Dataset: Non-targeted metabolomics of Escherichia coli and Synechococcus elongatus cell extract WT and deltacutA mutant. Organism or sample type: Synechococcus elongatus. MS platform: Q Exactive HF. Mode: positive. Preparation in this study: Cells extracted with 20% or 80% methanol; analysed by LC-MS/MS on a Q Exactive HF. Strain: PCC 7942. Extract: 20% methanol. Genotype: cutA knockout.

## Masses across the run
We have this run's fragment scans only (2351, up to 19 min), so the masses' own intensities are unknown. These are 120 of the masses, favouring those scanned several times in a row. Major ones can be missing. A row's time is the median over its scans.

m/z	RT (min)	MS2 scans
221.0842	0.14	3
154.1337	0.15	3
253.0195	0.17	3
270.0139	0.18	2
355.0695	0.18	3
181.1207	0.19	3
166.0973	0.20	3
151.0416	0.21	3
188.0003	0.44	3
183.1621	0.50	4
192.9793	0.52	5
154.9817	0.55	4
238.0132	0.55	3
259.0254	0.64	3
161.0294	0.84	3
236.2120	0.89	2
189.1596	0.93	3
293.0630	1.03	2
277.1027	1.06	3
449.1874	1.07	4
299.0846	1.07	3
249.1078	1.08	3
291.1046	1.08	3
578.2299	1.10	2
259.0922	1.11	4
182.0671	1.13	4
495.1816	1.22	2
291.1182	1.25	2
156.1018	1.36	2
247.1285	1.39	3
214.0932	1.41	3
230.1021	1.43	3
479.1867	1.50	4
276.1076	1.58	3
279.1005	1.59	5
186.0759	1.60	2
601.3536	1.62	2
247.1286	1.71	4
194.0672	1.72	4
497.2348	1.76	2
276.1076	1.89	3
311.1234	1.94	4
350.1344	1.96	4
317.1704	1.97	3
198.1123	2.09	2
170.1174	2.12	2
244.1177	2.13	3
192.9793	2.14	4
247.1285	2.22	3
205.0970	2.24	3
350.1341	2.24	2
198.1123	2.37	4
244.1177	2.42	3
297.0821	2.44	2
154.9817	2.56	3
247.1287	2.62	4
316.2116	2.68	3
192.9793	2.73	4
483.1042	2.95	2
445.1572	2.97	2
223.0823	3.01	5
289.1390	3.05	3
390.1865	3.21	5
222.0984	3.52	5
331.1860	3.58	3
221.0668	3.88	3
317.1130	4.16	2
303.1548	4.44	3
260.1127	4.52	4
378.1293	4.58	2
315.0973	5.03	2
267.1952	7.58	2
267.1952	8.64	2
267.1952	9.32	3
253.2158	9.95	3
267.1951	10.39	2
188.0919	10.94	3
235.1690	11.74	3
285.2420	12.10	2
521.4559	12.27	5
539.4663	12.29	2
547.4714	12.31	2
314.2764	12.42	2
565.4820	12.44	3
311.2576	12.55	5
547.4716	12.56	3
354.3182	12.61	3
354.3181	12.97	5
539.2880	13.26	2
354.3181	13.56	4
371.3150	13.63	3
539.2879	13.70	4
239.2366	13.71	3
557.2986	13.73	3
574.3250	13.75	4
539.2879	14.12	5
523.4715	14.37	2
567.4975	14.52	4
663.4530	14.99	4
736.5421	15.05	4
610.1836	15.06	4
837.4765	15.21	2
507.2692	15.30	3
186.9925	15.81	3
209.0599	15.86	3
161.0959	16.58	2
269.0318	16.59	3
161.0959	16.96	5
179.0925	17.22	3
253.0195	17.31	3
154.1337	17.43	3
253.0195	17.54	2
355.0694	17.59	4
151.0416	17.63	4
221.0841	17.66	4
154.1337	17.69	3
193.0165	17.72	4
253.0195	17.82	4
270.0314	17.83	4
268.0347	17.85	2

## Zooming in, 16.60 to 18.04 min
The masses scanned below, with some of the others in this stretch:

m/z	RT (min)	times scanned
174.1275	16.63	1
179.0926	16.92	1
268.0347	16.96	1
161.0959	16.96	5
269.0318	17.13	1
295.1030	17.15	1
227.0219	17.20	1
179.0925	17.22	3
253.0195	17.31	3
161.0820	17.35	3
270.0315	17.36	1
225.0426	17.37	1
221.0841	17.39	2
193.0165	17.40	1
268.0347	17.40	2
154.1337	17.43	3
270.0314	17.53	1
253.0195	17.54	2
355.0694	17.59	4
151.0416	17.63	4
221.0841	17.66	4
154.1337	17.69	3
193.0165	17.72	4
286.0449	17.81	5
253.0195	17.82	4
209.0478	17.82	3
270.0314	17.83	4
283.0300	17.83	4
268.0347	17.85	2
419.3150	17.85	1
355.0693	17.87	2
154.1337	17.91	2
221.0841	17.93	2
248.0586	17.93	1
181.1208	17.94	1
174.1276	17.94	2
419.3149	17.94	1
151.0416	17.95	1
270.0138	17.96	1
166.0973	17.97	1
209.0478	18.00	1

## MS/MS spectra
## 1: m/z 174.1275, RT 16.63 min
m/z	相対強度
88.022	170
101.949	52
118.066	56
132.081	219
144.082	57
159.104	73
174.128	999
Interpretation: Ion C12H16N+, likely [M+H]+ of C12H15N; structure open. (p = 0.99).
Annotated peaks: 118.066 = C8H8N+ (loss of C4H8) | 132.081 = C9H10N+ (loss of C3H6) | 159.104 = C11H13N+• | 174.128 = C12H16N+ (precursor)
Candidates for C12H15N [M+H]+, with the chance of each: 2,2,4-Trimethyl-1,2-dihydroquinoline, CC1=CC(C)(C)Nc2ccccc21 (46%) | something else (54%)

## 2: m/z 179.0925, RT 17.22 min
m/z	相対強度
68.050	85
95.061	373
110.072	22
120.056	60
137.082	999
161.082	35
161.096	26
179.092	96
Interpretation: Composition C8H11N4O+; not identified further. (p = 1.00).
Annotated peaks: 68.050 = C4H6N+ (loss of C4H5N3O) | 95.061 = C5H7N2+ (loss of C3H4N2O) | 120.056 = C6H6N3+ (loss of C2H5NO) | 137.082 = C6H9N4+ (loss of C2H2O) | 179.092 = C8H11N4O+ (precursor)

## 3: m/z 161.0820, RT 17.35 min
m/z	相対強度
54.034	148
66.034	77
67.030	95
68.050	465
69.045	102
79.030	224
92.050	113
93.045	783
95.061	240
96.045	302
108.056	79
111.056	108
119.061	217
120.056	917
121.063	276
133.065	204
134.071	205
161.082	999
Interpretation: Composition C8H9N4+; not identified further. (p = 1.00).
Annotated peaks: 54.034 = C3H4N+ (loss of C5H5N3) | 66.034 = C4H4N+ (loss of C4H5N3) | 67.030 = C3H3N2+ (loss of C5H6N2) | 68.050 = C4H6N+ (loss of C4H3N3) | 69.045 = C3H5N2+ (loss of C5H4N2) | 79.030 = C4H3N2+ (loss of C4H6N2) | 92.050 = C6H6N+ (loss of C2H3N3) | 93.045 = C5H5N2+ (loss of C3H4N2) | 95.061 = C5H7N2+ (loss of C3H2N2) | 108.056 = C5H6N3+ (loss of C3H3N) | 119.061 = C7H7N2+ (loss of CH2N2) | 120.056 = C6H6N3+ (loss of C2H3N) | 121.063 = C6H7N3+• | 134.071 = C7H8N3+ (loss of HCN) | 161.082 = C8H9N4+ (precursor)

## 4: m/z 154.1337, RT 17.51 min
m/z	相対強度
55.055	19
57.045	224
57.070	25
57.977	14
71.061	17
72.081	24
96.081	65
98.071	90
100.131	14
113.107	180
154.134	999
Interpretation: Composition C8H16N3+; not identified further. (p = 1.00).
Annotated peaks: 55.055 = C4H7+ (loss of C4H9N3) | 57.045 = C2H5N2+ (loss of C6H11N) | 57.070 = C4H9+ (loss of C4H7N3) | 71.061 = C3H7N2+ (loss of C5H9N) | 72.081 = C4H10N+ (loss of C4H6N2) | 96.081 = C6H10N+ (loss of C2H6N2) | 98.071 = C4H8N3+ (loss of C4H8) | 113.107 = C6H13N2+ (loss of C2H3N) | 154.134 = C8H16N3+ (precursor)

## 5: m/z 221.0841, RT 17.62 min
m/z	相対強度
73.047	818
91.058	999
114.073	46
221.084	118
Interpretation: Likely metal adduct ion. (p = 0.97)

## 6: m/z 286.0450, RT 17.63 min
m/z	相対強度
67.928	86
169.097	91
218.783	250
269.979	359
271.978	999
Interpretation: Likely inorganic or metal-containing ion. (p = 0.80)

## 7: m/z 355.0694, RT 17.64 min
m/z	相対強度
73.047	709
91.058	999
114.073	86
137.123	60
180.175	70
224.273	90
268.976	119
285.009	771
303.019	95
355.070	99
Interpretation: Likely siloxane background ion. (p = 0.95)

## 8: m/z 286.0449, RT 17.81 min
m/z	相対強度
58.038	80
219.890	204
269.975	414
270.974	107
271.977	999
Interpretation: Likely inorganic or metal-containing ion. A better scan would help confirm this. (p = 0.78)

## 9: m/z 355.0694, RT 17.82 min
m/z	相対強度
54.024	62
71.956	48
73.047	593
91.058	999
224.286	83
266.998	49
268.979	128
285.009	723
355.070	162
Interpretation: Likely siloxane background ion. (p = 0.95)

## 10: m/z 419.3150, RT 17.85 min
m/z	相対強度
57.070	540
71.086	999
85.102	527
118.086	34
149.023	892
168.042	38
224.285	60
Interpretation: Small ions: 149.023 C8H5O3+, 85.102 C6H13+.

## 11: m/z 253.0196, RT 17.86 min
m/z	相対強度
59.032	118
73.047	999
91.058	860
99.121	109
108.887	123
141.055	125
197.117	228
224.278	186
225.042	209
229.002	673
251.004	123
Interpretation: Probably not a sample metabolite as such: iron adduct ion, FeC7H17O4S+. (p = 0.92)

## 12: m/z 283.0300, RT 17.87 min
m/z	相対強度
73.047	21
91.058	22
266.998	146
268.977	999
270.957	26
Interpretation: Likely inorganic or metal-containing ion. (p = 0.80)

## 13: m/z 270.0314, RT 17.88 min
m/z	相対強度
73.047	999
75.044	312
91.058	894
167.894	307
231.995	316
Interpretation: Likely siloxane background ion. (p = 0.95)

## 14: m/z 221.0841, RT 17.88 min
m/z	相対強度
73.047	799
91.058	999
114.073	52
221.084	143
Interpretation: Likely metal adduct ion. (p = 0.97)

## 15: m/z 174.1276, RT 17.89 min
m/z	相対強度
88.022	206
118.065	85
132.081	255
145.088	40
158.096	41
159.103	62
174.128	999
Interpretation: [M+H]+ of C12H15N, probably 2,2,4-Trimethyl-1,2-dihydroquinoline, CC1=CC(C)(C)Nc2ccccc21. (p = 0.83).
Annotated peaks: 118.065 = C8H8N+ (loss of C4H8) | 132.081 = C9H10N+ (loss of C3H6) | 145.088 = C10H11N+• | 158.096 = C11H12N+ (loss of CH4) | 159.103 = C11H13N+• | 174.128 = C12H16N+ (precursor)
Candidates for C12H15N [M+H]+, with the chance of each: 2,2,4-Trimethyl-1,2-dihydroquinoline, CC1=CC(C)(C)Nc2ccccc21 (83%) | something else (17%)

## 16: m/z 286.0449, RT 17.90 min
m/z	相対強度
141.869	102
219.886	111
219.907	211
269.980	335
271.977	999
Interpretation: Likely inorganic or metal-containing ion. (p = 0.65)

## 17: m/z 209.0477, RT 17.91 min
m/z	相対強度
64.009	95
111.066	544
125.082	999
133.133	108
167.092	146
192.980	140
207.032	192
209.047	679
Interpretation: Small ions: 111.066 C4H7N4+.

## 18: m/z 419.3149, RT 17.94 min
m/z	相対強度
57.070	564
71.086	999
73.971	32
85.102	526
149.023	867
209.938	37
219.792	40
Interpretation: Small ions: 149.023 C8H5O3+, 85.102 C6H13+, 71.086 C5H11+.

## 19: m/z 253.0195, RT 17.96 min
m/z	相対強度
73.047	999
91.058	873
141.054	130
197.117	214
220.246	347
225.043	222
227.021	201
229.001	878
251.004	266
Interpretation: Probably not a sample metabolite as such: iron adduct ion, FeC7H17O4S+. (p = 0.92)

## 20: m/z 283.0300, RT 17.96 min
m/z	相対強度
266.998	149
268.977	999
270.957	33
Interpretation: Likely inorganic or metal-containing ion. (p = 0.80)

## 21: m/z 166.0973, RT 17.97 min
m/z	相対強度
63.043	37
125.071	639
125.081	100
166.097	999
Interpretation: Composition C8H12N3O+; not identified further. (p = 0.93).
Annotated peaks: 125.071 = C6H9N2O+ (loss of C2H3N) | 166.097 = C8H12N3O+ (precursor)

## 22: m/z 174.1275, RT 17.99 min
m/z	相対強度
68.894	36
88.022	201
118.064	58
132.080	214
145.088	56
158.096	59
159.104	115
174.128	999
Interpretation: [M+H]+ of C12H15N, probably 2,2,4-Trimethyl-1,2-dihydroquinoline, CC1=CC(C)(C)Nc2ccccc21. (p = 0.83).
Annotated peaks: 118.064 = C8H8N+ (loss of C4H8) | 132.080 = C9H10N+ (loss of C3H6) | 145.088 = C10H11N+• | 158.096 = C11H12N+ (loss of CH4) | 159.104 = C11H13N+• | 174.128 = C12H16N+ (precursor)
Candidates for C12H15N [M+H]+, with the chance of each: 2,2,4-Trimethyl-1,2-dihydroquinoline, CC1=CC(C)(C)Nc2ccccc21 (83%) | something else (17%)

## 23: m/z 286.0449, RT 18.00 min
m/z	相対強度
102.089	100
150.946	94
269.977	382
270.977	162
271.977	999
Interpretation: Likely inorganic or metal-containing ion. A better scan would help confirm this. (p = 0.78)

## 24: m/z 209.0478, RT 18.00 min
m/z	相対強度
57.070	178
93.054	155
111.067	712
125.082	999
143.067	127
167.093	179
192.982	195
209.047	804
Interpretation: Small ions: 111.067 C4H7N4+, 93.054 C3H9O3+.

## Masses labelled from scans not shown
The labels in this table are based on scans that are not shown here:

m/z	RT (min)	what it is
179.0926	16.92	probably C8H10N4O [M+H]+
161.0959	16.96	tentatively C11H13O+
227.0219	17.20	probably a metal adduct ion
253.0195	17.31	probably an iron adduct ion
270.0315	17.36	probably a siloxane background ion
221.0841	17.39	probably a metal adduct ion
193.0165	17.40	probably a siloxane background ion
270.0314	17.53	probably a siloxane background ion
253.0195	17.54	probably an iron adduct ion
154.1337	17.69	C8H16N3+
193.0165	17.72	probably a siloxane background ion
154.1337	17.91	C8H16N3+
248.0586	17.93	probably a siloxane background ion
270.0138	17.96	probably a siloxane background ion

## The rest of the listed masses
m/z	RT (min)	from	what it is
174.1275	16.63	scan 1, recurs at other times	probably C12H15N [M+H]+ (perhaps background, or a peak's tail)
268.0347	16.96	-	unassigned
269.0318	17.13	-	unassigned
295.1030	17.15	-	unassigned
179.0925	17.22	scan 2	C8H11N4O+
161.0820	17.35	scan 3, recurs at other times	C8H9N4+ (perhaps background, or a peak's tail)
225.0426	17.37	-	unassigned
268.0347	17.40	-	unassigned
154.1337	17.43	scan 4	C8H16N3+
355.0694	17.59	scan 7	probably a siloxane background ion
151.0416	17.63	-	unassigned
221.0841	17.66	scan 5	probably a metal adduct ion
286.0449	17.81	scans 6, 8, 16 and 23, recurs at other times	probably an inorganic or metal-containing ion (perhaps background, or a peak's tail)
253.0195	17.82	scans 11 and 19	probably an iron adduct ion
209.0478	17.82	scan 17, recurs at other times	unassigned (perhaps background, or a peak's tail)
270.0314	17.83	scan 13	probably a siloxane background ion
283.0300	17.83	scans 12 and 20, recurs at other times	probably an inorganic or metal-containing ion (perhaps background, or a peak's tail)
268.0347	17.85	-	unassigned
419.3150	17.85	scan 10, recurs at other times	unassigned (perhaps background, or a peak's tail)
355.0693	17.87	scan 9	probably a siloxane background ion
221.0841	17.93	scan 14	probably a metal adduct ion
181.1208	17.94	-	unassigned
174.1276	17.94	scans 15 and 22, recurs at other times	likely 2,2,4-Trimethyl-1,2-dihydroquinoline, C12H15N [M+H]+, usually a lab contaminant (perhaps background, or a peak's tail)
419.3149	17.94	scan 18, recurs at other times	unassigned (perhaps background, or a peak's tail)
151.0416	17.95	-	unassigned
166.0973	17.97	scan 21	C8H12N3O+
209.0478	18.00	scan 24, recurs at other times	unassigned (perhaps background, or a peak's tail)